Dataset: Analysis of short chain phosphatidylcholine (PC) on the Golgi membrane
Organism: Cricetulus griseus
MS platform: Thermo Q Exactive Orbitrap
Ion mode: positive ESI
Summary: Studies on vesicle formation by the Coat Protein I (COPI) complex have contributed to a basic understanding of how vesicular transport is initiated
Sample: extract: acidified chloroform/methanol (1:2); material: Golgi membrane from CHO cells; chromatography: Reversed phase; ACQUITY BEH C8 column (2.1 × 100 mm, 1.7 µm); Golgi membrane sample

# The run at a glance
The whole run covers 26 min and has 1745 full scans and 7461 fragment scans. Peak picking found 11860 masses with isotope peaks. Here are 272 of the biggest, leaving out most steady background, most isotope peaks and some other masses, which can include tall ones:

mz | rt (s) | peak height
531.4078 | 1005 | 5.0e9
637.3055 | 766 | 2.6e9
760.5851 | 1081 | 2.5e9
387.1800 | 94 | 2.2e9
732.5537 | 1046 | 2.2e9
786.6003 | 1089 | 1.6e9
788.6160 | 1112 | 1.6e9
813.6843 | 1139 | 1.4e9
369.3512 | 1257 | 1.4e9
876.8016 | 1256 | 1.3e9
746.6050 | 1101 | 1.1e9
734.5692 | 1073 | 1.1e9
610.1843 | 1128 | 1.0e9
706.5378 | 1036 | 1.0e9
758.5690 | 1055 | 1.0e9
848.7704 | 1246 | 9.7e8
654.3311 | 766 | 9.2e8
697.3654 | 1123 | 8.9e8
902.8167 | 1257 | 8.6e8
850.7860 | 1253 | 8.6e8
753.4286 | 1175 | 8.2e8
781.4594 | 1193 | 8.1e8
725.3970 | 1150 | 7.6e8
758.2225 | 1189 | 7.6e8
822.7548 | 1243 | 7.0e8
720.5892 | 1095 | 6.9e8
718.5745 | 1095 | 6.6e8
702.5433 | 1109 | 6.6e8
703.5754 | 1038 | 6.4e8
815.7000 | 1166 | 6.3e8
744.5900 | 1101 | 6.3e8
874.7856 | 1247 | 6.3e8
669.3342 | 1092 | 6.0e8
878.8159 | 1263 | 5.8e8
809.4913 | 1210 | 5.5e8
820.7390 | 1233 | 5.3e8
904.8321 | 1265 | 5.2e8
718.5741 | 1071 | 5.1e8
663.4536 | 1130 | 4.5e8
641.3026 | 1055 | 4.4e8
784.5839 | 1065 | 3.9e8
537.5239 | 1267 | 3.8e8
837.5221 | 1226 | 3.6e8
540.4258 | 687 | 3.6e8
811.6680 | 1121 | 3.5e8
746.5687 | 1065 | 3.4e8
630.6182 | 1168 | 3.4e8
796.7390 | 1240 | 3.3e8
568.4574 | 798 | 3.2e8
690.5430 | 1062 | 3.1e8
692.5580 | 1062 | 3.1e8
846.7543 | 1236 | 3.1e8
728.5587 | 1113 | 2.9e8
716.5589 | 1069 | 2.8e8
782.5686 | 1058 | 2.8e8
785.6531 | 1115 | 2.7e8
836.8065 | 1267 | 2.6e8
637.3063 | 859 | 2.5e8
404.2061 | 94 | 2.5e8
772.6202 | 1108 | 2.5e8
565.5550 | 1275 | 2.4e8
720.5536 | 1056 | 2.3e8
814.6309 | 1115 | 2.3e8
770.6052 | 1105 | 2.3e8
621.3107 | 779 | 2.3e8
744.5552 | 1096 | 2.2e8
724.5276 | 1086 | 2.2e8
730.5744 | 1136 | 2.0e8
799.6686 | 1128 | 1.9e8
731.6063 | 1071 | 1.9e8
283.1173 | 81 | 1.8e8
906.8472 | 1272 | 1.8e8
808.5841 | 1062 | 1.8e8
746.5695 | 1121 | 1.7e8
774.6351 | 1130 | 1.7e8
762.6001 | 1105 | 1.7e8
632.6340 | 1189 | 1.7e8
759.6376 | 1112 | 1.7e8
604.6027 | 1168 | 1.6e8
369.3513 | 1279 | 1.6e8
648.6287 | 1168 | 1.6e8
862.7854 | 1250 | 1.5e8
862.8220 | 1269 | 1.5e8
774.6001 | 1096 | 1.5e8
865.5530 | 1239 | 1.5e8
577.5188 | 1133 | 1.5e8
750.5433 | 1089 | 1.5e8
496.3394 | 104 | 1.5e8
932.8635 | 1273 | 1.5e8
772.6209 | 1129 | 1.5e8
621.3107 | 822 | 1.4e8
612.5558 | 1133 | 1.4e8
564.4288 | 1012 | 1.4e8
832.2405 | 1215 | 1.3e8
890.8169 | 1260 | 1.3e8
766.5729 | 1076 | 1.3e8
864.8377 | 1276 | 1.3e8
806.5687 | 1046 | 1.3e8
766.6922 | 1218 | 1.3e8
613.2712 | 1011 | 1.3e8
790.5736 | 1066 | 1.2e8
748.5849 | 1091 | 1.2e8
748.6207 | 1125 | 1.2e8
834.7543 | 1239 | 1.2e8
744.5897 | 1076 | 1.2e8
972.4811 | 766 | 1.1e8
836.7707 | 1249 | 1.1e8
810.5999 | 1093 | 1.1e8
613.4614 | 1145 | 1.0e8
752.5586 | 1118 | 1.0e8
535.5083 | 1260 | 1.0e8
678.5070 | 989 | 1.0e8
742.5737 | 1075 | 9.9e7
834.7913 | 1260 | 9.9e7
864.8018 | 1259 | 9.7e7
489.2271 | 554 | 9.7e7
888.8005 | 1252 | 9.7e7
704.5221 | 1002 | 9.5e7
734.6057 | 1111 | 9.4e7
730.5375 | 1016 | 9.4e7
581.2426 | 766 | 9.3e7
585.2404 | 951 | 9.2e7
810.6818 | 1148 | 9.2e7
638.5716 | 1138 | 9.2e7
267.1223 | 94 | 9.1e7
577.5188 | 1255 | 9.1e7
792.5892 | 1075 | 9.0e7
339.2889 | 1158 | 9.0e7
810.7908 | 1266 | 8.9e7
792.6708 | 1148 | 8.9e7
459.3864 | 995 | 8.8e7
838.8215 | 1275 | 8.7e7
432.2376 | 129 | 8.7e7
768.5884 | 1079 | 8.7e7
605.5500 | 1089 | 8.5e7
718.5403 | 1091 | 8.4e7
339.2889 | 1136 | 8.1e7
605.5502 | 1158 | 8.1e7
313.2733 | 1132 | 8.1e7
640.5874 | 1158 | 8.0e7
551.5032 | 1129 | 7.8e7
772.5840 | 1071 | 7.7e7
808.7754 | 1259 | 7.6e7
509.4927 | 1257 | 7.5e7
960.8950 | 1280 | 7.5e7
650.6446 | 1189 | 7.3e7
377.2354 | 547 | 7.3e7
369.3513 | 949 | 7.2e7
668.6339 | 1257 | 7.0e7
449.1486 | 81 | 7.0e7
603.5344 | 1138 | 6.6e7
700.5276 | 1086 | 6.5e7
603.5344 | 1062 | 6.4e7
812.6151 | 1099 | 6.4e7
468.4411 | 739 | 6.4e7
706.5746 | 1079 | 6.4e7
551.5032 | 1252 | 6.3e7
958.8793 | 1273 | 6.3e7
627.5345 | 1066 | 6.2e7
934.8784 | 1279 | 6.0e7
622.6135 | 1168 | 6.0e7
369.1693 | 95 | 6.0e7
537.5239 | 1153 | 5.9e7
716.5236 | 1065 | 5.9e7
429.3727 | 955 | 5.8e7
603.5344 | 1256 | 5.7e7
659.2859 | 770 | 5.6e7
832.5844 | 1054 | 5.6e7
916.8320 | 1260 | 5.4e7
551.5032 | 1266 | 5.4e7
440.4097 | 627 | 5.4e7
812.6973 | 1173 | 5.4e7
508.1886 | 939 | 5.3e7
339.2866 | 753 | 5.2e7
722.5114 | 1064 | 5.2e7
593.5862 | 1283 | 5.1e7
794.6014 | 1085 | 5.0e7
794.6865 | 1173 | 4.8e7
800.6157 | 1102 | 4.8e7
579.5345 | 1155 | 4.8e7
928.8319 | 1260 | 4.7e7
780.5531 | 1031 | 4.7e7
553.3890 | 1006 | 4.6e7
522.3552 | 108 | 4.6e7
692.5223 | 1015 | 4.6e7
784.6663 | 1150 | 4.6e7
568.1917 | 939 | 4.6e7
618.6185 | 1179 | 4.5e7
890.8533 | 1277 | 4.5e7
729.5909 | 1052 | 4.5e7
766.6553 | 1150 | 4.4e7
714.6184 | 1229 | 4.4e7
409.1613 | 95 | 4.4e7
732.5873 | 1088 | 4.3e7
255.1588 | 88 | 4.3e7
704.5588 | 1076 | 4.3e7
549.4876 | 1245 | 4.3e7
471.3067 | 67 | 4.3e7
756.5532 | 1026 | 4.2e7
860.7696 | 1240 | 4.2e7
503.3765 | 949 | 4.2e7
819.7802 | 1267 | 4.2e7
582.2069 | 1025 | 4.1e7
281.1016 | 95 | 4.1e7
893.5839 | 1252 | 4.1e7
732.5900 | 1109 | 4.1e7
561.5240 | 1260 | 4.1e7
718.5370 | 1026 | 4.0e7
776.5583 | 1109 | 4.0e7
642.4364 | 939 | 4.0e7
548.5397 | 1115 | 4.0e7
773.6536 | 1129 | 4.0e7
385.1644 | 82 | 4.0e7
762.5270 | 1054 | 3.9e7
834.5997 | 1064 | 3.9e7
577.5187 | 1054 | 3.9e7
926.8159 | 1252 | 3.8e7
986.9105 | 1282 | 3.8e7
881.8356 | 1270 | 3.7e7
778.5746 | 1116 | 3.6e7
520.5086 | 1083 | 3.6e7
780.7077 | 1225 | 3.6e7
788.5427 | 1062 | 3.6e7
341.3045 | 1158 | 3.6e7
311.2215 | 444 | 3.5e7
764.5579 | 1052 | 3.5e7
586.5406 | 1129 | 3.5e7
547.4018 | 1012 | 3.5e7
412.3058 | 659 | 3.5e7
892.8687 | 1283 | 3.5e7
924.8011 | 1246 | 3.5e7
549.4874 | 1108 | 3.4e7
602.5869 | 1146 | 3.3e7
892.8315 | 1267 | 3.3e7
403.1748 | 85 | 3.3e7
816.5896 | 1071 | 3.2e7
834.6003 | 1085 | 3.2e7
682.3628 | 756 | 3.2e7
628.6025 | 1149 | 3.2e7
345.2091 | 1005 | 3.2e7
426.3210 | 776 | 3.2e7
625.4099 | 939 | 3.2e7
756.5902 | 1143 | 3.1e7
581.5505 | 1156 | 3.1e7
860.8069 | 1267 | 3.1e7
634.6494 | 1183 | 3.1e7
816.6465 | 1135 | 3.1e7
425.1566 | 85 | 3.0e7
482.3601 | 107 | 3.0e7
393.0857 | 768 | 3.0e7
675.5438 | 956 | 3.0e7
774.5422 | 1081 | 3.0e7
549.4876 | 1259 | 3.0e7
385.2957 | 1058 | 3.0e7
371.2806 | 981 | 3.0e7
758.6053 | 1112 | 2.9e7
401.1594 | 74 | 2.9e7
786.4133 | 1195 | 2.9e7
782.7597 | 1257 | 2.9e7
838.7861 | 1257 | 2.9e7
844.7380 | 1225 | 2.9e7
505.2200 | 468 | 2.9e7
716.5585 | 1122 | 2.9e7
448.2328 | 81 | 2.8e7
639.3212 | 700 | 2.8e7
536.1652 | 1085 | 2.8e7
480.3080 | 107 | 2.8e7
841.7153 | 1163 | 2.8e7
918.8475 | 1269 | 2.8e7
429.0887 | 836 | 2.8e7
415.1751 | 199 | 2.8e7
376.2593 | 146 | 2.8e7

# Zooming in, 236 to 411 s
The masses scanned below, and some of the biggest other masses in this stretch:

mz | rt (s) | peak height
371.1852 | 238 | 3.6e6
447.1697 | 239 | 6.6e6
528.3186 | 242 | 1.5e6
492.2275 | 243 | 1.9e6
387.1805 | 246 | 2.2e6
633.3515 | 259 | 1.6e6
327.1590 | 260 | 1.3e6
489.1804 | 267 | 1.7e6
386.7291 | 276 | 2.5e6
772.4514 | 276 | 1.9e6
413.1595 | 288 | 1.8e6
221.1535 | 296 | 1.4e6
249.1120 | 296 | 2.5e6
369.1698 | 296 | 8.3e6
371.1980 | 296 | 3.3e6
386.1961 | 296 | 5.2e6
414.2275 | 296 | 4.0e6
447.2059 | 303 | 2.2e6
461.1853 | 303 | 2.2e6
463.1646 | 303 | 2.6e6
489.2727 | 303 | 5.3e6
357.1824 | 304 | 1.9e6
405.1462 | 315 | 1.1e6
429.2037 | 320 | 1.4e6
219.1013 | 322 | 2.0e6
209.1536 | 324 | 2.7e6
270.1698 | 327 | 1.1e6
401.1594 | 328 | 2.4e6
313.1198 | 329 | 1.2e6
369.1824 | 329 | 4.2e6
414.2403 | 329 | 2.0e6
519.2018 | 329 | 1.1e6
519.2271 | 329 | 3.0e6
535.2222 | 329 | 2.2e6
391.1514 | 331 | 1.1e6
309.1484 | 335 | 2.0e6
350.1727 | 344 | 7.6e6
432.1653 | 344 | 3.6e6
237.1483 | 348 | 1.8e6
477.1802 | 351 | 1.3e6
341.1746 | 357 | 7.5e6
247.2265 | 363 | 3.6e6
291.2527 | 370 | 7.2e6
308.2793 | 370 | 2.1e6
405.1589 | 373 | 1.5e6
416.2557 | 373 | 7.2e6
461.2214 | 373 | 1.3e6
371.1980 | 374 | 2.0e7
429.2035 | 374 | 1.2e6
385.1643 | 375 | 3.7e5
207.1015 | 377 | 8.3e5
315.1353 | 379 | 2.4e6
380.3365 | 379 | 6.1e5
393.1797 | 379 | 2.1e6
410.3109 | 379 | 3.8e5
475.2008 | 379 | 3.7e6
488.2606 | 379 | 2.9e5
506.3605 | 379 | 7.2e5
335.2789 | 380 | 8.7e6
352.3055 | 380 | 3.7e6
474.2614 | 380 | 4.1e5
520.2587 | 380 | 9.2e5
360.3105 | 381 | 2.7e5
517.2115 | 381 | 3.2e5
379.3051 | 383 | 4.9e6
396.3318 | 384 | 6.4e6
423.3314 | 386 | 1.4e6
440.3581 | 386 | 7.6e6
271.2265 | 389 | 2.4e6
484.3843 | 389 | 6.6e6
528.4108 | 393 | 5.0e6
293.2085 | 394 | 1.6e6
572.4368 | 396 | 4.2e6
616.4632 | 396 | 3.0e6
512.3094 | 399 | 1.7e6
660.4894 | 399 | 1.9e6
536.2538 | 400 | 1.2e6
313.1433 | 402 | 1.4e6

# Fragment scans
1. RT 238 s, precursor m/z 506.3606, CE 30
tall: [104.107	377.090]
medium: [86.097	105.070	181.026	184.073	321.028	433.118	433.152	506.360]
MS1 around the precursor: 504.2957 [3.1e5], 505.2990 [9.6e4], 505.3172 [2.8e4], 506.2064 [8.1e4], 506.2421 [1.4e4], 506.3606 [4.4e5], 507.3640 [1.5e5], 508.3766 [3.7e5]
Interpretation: Likely the lipid LPC O-18:2 (C26H52NO6P, [M+H]+). Estimated probability 0.77.
Peak formulas, by exact mass: m/z 86.097 C5H12N+; m/z 104.107 C5H14NO+; m/z 105.070 C8H9+; m/z 181.026 C5H10O5P+; m/z 184.073 C5H15NO4P+; m/z 506.360 C26H53NO6P+ precursor

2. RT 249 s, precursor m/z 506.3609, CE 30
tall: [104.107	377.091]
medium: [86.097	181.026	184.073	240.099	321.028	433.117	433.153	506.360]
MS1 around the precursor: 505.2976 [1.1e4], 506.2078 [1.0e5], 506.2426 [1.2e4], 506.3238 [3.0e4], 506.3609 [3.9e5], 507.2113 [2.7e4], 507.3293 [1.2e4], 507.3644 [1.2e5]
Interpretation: Likely the lipid LPC O-18:2 (C26H52NO6P, [M+H]+). Estimated probability 0.76.
Peak formulas, by exact mass: m/z 86.097 C5H12N+; m/z 104.107 C5H14NO+; m/z 181.026 C5H10O5P+; m/z 184.073 C5H15NO4P+; m/z 506.360 C26H53NO6P+ precursor

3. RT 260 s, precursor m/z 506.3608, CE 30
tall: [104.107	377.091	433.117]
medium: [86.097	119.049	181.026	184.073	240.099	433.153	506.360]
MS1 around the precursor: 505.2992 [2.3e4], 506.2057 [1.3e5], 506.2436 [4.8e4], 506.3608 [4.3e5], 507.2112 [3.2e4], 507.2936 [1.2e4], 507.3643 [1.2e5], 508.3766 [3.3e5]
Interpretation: Likely the lipid LPC O-18:2 (C26H52NO6P, [M+H]+). Estimated probability 0.76.
Peak formulas, by exact mass: m/z 86.097 C5H12N+; m/z 104.107 C5H14NO+; m/z 119.049 C8H7O+; m/z 181.026 C5H10O5P+; m/z 184.073 C5H15NO4P+; m/z 240.099 C8H19NO5P+; m/z 506.360 C26H53NO6P+ precursor

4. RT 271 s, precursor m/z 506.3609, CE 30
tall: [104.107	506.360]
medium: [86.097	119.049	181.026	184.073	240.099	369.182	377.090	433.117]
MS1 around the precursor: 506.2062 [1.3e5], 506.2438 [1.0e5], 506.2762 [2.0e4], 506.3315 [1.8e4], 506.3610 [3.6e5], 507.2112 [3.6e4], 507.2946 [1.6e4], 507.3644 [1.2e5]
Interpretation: C26H53NO6P+; most likely C26H52NO6P as [M+H]+. No structure assigned. Estimated probability 0.98. Class: Glycerophospholipids.
Peak formulas, by exact mass: m/z 86.097 C5H12N+; m/z 104.107 C5H14NO+; m/z 119.049 C8H7O+; m/z 181.026 C5H10O5P+; m/z 184.073 C5H15NO4P+; m/z 240.099 C8H19NO5P+; m/z 506.360 C26H53NO6P+ precursor

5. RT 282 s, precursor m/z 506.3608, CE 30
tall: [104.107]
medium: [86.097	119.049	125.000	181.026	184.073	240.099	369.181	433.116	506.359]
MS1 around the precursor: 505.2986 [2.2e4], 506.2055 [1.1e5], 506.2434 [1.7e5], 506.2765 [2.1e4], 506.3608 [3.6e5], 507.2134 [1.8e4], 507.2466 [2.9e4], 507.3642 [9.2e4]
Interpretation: C26H53NO6P+; most likely C26H52NO6P as [M+H]+. No structure assigned. Estimated probability 0.98. Class: Glycerophospholipids.
Peak formulas, by exact mass: m/z 86.097 C5H12N+; m/z 104.107 C5H14NO+; m/z 119.049 C8H7O+; m/z 125.000 C2H6O4P+; m/z 181.026 C5H10O5P+; m/z 184.073 C5H15NO4P+; m/z 506.359 C26H53NO6P+ precursor

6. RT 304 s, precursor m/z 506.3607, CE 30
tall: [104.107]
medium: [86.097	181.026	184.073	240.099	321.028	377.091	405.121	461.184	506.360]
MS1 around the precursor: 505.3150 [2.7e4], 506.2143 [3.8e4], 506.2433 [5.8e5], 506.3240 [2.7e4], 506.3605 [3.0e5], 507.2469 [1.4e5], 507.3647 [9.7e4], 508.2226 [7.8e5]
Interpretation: Tentatively the lipid LPC O-18:2 (C26H52NO6P, [M+H]+). Estimated probability 0.69. The spectrum may be mixed.
Peak formulas, by exact mass: m/z 86.097 C5H12N+; m/z 104.107 C5H14NO+; m/z 181.026 C5H10O5P+; m/z 184.073 C5H15NO4P+; m/z 506.360 C26H53NO6P+ precursor

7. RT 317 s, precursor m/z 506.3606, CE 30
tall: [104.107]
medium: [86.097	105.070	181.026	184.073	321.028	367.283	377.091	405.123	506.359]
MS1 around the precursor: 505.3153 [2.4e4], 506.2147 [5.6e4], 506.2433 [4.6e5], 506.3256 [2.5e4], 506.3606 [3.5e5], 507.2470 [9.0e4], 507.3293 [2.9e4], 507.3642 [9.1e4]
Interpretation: C26H53NO6P+; most likely C26H52NO6P as [M+H]+. No structure assigned. Estimated probability 0.86. Class: Glycerophospholipids. The spectrum may be mixed.
Peak formulas, by exact mass: m/z 86.097 C5H12N+; m/z 104.107 C5H14NO+; m/z 105.070 C8H9+; m/z 181.026 C5H10O5P+; m/z 184.073 C5H15NO4P+; m/z 506.359 C26H53NO6P+ precursor

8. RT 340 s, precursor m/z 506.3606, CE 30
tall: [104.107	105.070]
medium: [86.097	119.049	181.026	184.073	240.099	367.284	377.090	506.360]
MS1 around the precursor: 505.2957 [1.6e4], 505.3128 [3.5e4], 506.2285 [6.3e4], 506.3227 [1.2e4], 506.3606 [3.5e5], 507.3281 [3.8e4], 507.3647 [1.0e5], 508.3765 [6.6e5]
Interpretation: C26H53NO6P+; most likely C26H52NO6P as [M+H]+. No structure assigned. Estimated probability 0.86. Class: Glycerophospholipids.
Peak formulas, by exact mass: m/z 86.097 C5H12N+; m/z 104.107 C5H14NO+; m/z 105.070 C8H9+; m/z 119.049 C8H7O+; m/z 181.026 C5H10O5P+; m/z 184.073 C5H15NO4P+; m/z 506.360 C26H53NO6P+ precursor

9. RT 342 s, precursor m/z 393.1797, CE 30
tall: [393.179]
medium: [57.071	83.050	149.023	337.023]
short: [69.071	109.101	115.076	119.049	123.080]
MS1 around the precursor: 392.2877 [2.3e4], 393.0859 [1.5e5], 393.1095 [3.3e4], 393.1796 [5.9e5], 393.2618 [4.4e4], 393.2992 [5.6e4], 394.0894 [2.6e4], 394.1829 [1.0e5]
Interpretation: Fragments with one fitting formula: 123.080 C8H11O+, 115.076 C6H11O2+, 109.101 C8H13+, 83.050 C5H7O+, 69.071 C5H9+. No confident formula. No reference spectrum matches.

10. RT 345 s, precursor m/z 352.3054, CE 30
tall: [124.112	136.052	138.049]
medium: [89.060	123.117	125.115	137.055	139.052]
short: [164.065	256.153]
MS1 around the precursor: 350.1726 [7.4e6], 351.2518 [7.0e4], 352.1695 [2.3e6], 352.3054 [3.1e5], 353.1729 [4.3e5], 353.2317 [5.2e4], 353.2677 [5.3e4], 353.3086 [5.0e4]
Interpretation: Composition C18H42NO5+; not identified further. A better scan would help confirm this. Much of the strong signal is not assigned to this ion. The spectrum may be mixed.

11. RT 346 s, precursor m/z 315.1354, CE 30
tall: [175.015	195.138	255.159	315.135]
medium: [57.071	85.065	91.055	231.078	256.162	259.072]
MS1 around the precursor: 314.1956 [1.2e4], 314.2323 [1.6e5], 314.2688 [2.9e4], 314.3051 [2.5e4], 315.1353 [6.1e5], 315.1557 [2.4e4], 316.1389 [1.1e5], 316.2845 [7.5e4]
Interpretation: Precursor loses C4H8 to 259.072. Fragments with one fitting formula: 91.055 C7H7+, 85.065 C5H9O+. No confident formula. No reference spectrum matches.

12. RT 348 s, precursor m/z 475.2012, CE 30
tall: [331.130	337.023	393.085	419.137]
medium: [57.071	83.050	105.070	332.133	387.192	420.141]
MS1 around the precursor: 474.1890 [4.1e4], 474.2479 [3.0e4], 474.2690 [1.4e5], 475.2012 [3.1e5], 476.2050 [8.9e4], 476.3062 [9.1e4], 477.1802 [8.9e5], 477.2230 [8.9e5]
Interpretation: Fragments with one fitting formula: 105.070 C8H9+, 83.050 C5H7O+. No confident formula. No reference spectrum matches.

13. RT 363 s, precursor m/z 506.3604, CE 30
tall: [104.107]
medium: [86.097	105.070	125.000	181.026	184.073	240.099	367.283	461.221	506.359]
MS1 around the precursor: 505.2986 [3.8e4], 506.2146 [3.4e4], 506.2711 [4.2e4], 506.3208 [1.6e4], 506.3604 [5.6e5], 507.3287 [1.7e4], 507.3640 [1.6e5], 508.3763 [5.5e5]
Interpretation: C26H53NO6P+; most likely C26H52NO6P as [M+H]+. No structure assigned. Estimated probability 0.86. Class: Glycerophospholipids.
Peak formulas, by exact mass: m/z 86.097 C5H12N+; m/z 104.107 C5H14NO+; m/z 105.070 C8H9+; m/z 125.000 C2H6O4P+; m/z 181.026 C5H10O5P+; m/z 184.073 C5H15NO4P+; m/z 506.359 C26H53NO6P+ precursor

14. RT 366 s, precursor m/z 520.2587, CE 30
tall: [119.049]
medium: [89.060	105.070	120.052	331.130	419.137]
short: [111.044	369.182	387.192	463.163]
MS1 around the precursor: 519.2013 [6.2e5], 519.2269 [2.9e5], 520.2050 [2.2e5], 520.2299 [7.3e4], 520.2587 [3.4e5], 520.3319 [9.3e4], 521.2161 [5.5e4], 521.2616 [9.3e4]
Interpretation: Fragments with one fitting formula: 105.070 C8H9+, 89.060 C4H9O2+. No confident formula. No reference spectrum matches. The spectrum may be mixed.

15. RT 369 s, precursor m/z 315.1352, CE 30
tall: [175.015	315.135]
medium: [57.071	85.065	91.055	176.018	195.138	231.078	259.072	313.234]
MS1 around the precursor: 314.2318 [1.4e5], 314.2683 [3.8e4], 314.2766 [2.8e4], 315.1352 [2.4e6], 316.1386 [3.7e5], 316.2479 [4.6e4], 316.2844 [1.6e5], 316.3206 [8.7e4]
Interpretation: Precursor loses C4H8 to 259.072. Fragments with one fitting formula: 91.055 C7H7+, 85.065 C5H9O+. No confident formula. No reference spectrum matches.

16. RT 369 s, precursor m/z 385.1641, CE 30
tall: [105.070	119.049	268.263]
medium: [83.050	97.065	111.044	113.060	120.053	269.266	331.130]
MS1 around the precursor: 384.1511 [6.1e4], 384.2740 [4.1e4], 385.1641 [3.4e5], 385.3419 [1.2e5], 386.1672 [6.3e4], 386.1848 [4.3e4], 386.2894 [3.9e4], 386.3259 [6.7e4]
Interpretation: Fragments with one fitting formula: 113.060 C6H9O2+, 111.044 C6H7O2+, 105.070 C8H9+, 97.065 C6H9O+, 83.050 C5H7O+. No confident formula. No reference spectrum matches.

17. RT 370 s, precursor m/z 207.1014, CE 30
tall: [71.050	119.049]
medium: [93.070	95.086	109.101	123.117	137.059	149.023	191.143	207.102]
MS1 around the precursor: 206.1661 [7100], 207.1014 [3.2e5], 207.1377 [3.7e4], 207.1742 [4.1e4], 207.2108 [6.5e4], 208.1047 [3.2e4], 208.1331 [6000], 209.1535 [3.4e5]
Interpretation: C12H15O3+; most likely C12H14O3 as [M+H]+. No structure assigned. Estimated probability 0.98. Class: Benzene and substituted derivatives.
Peak formulas, by exact mass: m/z 71.050 C4H7O+; m/z 93.070 C7H9+; m/z 95.086 C7H11+; m/z 109.101 C8H13+ (loss of C4H2O3); m/z 119.049 C8H7O+ (loss of C4H8O2); m/z 137.059 C8H9O2+ (loss of C4H6O); m/z 149.023 C8H5O3+ (loss of C4H10); m/z 207.102 C12H15O3+ precursor

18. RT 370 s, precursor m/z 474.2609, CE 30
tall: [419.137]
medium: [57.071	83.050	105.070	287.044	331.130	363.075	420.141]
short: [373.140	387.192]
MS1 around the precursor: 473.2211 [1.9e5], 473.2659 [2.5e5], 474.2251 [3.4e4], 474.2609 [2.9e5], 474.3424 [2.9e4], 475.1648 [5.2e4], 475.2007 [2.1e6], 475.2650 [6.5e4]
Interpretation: Fragments with one fitting formula: 105.070 C8H9+, 83.050 C5H7O+. No confident formula. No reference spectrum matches.

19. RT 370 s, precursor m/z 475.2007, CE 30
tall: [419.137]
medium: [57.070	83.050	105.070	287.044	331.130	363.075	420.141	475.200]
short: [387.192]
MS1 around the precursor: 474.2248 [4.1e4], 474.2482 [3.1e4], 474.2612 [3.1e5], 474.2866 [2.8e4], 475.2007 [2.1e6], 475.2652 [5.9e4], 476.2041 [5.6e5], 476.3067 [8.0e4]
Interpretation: Fragments with one fitting formula: 105.070 C8H9+, 83.050 C5H7O+, 57.070 C4H9+. No confident formula. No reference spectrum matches.

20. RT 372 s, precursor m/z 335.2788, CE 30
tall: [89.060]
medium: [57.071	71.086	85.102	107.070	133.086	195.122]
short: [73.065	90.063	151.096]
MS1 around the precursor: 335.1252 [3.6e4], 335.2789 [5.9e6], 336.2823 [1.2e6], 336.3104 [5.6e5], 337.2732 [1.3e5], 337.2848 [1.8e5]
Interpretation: [M+H]+ of C18H38O5; a weak lead is 2-[2-[2-(2-decoxyethoxy)ethoxy]ethoxy]ethanol, CCCCCCCCCCOCCOCCOCCOCCO or something close to it. Estimated probability 0.70. Class: Organooxygen compounds.
Peak formulas, by exact mass: m/z 57.071 C4H9+; m/z 71.086 C5H11+; m/z 85.102 C6H13+; m/z 107.070 C4H11O3+; m/z 151.096 C6H15O4+; m/z 195.122 C8H19O5+

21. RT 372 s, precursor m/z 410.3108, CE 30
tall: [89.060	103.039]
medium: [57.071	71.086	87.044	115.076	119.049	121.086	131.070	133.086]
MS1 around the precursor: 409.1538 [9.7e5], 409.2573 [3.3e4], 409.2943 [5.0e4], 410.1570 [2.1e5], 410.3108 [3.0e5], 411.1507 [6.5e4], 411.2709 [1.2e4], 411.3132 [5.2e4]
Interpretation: Ion formula probably C20H44NO7+. The call may need more than this one scan. Estimated probability 0.80.
Candidates for C20H40O7 [M+NH4]+, with the chance of each: 2-[2-[2-[2-(2-decoxyethoxy)ethoxy]ethoxy]ethoxy]acetic acid, CCCCCCCCCCOCCOCCOCCOCCOCC(=O)O 0.44; something else 0.56
Peak formulas, by exact mass: m/z 57.071 C4H9+; m/z 71.086 C5H11+; m/z 87.044 C4H7O2+; m/z 89.060 C4H9O2+; m/z 103.039 C4H7O3+; m/z 115.076 C6H11O2+; m/z 119.049 C8H7O+; m/z 121.086 C5H13O3+; m/z 131.070 C6H11O3+; m/z 133.086 C6H13O3+

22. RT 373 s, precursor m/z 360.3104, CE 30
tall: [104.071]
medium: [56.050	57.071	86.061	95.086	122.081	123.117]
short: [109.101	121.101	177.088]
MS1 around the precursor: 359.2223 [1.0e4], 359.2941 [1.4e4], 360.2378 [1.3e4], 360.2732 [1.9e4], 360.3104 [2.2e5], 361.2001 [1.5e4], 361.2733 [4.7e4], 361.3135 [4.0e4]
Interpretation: Composition C20H42NO4+; not identified further. Estimated probability 1.00. Class: Fatty Acyls.
Peak formulas, by exact mass: m/z 56.050 C3H6N+; m/z 57.071 C4H9+; m/z 86.061 C4H8NO+; m/z 95.086 C7H11+; m/z 104.071 C4H10NO2+; m/z 109.101 C8H13+; m/z 121.101 C9H13+; m/z 122.081 C4H12NO3+

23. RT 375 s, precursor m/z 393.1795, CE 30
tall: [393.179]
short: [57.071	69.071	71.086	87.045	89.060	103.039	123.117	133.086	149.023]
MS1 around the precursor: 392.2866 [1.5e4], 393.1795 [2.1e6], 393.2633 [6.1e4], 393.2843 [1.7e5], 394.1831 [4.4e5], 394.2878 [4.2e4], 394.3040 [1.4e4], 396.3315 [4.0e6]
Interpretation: Fragments with one fitting formula: 103.039 C4H7O3+, 89.060 C4H9O2+, 87.045 C4H7O2+, 71.086 C5H11+, 69.071 C5H9+. No confident formula. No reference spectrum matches.

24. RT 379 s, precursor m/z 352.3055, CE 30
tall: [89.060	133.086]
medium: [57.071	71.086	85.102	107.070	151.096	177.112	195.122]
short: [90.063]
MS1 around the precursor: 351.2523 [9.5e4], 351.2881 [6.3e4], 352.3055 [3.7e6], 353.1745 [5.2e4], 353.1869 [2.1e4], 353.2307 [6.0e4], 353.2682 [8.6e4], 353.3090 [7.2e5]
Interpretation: Comes out with scan 20, and together they fit one molecule, C18H38O5, as [M+H]+ there and [M+NH4]+ here. [M+NH4]+ of C18H38O5; a weak lead is 2-[2-[2-(2-decoxyethoxy)ethoxy]ethoxy]ethanol, CCCCCCCCCCOCCOCCOCCOCCO or something close to it. Estimated probability 0.58.
Peak formulas, by exact mass: m/z 57.071 C4H9+; m/z 71.086 C5H11+; m/z 85.102 C6H13+; m/z 107.070 C4H11O3+; m/z 151.096 C6H15O4+; m/z 195.122 C8H19O5+

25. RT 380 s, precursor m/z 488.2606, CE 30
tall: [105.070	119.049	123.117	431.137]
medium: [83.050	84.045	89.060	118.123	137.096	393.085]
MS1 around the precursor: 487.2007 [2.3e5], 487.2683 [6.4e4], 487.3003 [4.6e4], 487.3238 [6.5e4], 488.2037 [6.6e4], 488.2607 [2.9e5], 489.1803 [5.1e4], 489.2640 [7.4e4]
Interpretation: Fragments with one fitting formula: 118.123 C6H16NO+, 105.070 C8H9+, 89.060 C4H9O2+, 84.045 C4H6NO+, 83.050 C5H7O+. No confident formula. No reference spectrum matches.

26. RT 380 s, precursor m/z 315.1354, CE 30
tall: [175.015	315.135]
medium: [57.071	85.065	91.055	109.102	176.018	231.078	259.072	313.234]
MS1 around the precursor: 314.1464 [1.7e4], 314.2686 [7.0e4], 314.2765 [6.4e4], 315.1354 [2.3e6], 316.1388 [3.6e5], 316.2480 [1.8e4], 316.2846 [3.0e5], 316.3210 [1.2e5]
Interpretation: Precursor loses C4H8 to 259.072. Tentative formulas, best first: C15H24O5P+, score 0.69. The first would be C15H23O5P as [M+H]+. If C15H24O5P+: fragments: 231.078 C10H16O4P+, 175.015 C6H8O4P+, 109.102 C8H13+, 91.055 C7H7+, 85.065 C5H9O+, 57.071 C4H9+. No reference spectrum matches.

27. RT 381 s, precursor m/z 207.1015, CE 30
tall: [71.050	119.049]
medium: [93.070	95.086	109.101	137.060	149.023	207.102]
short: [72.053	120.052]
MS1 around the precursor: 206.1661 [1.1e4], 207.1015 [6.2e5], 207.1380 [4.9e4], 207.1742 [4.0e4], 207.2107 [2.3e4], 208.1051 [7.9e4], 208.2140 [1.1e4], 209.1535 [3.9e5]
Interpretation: C12H15O3+; most likely C12H14O3 as [M+H]+. No structure assigned. Estimated probability 0.98. Class: Benzene and substituted derivatives.
Peak formulas, by exact mass: m/z 71.050 C4H7O+; m/z 93.070 C7H9+; m/z 95.086 C7H11+; m/z 109.101 C8H13+ (loss of C4H2O3); m/z 119.049 C8H7O+ (loss of C4H8O2); m/z 137.060 C8H9O2+ (loss of C4H6O); m/z 149.023 C8H5O3+ (loss of C4H10); m/z 207.102 C12H15O3+ precursor

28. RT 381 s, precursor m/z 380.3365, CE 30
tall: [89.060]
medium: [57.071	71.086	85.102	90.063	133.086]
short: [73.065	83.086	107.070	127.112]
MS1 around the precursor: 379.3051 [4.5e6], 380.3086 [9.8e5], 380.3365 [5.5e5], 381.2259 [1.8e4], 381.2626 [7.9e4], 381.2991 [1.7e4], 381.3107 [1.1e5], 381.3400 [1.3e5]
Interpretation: [M+NH4]+ of C20H42O5; probably 3,6,9,12-Tetraoxatetracosan-1-ol, CCCCCCCCCCCCOCCOCCOCCOCCO or a near isomer. Estimated probability 0.80. Class: Organooxygen compounds. The spectrum may be mixed.
Peak formulas, by exact mass: m/z 57.071 C4H9+; m/z 71.086 C5H11+; m/z 85.102 C6H13+; m/z 107.070 C4H11O3+

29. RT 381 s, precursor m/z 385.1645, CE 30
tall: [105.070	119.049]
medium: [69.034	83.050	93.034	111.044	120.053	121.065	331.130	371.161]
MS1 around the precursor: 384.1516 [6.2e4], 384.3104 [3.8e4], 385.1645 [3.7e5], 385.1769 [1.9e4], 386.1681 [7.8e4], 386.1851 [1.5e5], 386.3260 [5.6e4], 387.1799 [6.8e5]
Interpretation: C22H25O6+; most likely C22H24O6 as [M+H]+. No structure assigned. Estimated probability 0.85.
Peak formulas, by exact mass: m/z 69.034 C4H5O+; m/z 83.050 C5H7O+; m/z 93.034 C6H5O+; m/z 105.070 C8H9+; m/z 111.044 C6H7O2+; m/z 119.049 C8H7O+; m/z 121.065 C8H9O+

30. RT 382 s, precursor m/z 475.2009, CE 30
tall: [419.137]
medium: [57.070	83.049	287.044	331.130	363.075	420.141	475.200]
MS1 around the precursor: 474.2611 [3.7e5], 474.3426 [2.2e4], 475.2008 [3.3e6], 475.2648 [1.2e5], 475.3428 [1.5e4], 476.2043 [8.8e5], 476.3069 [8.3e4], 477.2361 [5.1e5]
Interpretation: Fragments with one fitting formula: 83.049 C5H7O+, 57.070 C4H9+. No confident formula. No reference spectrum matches.

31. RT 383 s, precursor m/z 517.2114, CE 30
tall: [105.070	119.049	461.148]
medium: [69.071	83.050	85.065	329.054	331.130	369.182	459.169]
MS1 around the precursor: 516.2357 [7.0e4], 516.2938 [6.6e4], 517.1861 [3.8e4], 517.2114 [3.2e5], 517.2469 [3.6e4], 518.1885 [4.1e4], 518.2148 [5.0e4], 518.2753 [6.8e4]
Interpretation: Fragments with one fitting formula: 105.070 C8H9+, 85.065 C5H9O+, 83.050 C5H7O+, 69.071 C5H9+. No confident formula. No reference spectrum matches.

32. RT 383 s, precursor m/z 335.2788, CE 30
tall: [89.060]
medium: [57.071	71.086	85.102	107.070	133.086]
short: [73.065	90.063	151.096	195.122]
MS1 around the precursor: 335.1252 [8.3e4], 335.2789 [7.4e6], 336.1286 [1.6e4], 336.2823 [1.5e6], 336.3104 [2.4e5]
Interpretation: [M+H]+ of C18H38O5; a weak lead is 2-[2-[2-(2-decoxyethoxy)ethoxy]ethoxy]ethanol, CCCCCCCCCCOCCOCCOCCOCCO or something close to it. Estimated probability 0.70. Class: Organooxygen compounds.
Peak formulas, by exact mass: m/z 57.071 C4H9+; m/z 71.086 C5H11+; m/z 85.102 C6H13+; m/z 107.070 C4H11O3+; m/z 195.122 C8H19O5+

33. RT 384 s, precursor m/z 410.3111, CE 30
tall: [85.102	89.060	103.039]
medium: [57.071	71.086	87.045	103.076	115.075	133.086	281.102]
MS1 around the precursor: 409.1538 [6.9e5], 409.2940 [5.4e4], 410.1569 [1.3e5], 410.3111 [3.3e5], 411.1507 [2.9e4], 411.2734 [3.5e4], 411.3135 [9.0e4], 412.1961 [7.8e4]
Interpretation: [M+NH4]+ of C20H40O7; a weak lead is 2-[2-[2-[2-(2-decoxyethoxy)ethoxy]ethoxy]ethoxy]acetic acid, CCCCCCCCCCOCCOCCOCCOCCOCC(=O)O or something close to it. Estimated probability 0.55.
Peak formulas, by exact mass: m/z 57.071 C4H9+; m/z 71.086 C5H11+; m/z 85.102 C6H13+; m/z 87.045 C4H7O2+; m/z 89.060 C4H9O2+; m/z 103.039 C4H7O3+; m/z 103.076 C5H11O2+; m/z 115.075 C6H11O2+; m/z 133.086 C6H13O3+

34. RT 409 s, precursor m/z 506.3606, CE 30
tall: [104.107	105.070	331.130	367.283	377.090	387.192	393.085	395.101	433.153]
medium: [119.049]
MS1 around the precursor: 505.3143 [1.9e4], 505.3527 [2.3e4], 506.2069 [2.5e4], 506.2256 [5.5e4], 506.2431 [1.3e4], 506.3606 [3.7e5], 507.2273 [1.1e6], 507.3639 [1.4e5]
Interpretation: Composition C26H53NO6P+; not identified further. Much of the strong signal is not assigned to this ion.

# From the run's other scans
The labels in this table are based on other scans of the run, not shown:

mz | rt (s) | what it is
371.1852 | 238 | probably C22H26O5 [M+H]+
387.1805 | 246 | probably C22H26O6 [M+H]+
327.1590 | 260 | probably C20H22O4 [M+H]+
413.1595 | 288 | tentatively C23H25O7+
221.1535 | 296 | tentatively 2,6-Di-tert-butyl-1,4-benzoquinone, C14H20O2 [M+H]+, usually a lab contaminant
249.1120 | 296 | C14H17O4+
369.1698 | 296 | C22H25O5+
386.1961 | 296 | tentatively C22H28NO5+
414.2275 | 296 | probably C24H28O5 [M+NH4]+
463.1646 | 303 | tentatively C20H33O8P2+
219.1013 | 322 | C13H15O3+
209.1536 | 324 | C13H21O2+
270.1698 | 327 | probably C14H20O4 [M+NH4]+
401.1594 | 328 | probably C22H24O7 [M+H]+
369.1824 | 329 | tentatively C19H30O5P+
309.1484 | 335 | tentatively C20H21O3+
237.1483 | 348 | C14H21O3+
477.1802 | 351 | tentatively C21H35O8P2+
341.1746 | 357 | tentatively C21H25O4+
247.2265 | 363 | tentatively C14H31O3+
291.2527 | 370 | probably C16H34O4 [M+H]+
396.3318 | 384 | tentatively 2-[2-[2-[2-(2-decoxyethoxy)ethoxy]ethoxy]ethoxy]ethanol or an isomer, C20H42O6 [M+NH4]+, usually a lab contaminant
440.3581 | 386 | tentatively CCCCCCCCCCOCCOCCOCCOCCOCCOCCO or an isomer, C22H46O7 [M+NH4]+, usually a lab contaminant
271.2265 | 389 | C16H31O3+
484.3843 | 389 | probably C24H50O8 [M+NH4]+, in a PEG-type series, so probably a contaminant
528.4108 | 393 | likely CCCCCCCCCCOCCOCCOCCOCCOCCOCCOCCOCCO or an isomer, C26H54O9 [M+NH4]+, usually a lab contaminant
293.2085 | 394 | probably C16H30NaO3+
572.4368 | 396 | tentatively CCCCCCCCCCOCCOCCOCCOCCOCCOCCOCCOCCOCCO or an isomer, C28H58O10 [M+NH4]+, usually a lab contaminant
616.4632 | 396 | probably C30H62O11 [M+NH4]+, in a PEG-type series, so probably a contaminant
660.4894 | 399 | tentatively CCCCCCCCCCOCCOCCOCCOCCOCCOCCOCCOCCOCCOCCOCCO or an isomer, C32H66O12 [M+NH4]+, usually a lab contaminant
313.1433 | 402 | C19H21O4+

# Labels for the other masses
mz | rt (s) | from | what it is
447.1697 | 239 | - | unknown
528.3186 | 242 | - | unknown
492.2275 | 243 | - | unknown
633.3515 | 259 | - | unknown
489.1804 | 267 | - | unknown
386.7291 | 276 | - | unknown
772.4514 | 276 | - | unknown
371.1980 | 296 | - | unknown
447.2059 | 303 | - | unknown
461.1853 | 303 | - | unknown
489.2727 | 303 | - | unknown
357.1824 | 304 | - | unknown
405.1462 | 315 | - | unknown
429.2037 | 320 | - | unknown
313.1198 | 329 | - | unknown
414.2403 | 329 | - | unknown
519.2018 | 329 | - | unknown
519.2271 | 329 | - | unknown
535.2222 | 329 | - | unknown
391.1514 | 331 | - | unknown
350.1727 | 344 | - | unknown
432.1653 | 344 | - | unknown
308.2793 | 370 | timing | probably [M+NH4]+ of the molecule that gives 291.2527 (C16H34O4)
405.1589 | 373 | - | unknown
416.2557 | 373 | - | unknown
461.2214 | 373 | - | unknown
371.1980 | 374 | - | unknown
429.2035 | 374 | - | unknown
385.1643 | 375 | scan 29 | probably C22H24O6 [M+H]+
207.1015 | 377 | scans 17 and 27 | probably C12H14O3 [M+H]+
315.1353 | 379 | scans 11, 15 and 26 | unknown
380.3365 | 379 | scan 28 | likely 3,6,9,12-Tetraoxatetracosan-1-ol or an isomer, C20H42O5 [M+NH4]+ (the spectrum may be mixed), usually a lab contaminant
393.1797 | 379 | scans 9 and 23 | unknown
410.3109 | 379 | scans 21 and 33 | tentatively 2-[2-[2-[2-(2-decoxyethoxy)ethoxy]ethoxy]ethoxy]acetic acid or an isomer, C20H40O7 [M+NH4]+, usually a lab contaminant
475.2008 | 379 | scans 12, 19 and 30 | unknown
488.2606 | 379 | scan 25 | unknown
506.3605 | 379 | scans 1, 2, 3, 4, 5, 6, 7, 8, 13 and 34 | likely LPC O-18:2, C26H52NO6P [M+H]+
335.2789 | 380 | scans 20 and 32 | tentatively 2-[2-[2-(2-decoxyethoxy)ethoxy]ethoxy]ethanol or an isomer, C18H38O5 [M+H]+, usually a lab contaminant
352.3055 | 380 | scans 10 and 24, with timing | probably [M+NH4]+ of the molecule that gives 335.2789 (C18H38O5), usually a lab contaminant
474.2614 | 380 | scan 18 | unknown
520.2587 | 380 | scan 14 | unknown
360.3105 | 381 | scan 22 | C20H42NO4+
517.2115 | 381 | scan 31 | unknown
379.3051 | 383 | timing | probably [M+H]+ of the molecule that gives 396.3318 (C20H42O6), usually a lab contaminant
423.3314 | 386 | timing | probably [M+H]+ of the molecule that gives 440.3581 (tentatively CCCCCCCCCCOCCOCCOCCOCCOCCOCCO or an isomer), usually a lab contaminant
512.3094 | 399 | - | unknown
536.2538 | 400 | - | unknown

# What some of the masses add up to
- At 370 s, 2 masses probably come from one molecule, C16H34O4: 291.2527 [M+H]+ and 308.2793 [M+NH4]+.
- At 380 s, 2 masses probably come from one molecule, tentatively 2-[2-[2-(2-decoxyethoxy)ethoxy]ethoxy]ethanol or an isomer (C18H38O5), usually a lab contaminant: 335.2789 [M+H]+ and 352.3055 [M+NH4]+.
- At 384 s, 2 masses probably come from one molecule, tentatively 2-[2-[2-[2-(2-decoxyethoxy)ethoxy]ethoxy]ethoxy]ethanol or an isomer (C20H42O6), usually a lab contaminant: 396.3318 [M+NH4]+ and 379.3051 [M+H]+.
- At 386 s, 2 masses probably come from one molecule, tentatively CCCCCCCCCCOCCOCCOCCOCCOCCOCCO or an isomer (C22H46O7), usually a lab contaminant: 440.3581 [M+NH4]+ and 423.3314 [M+H]+.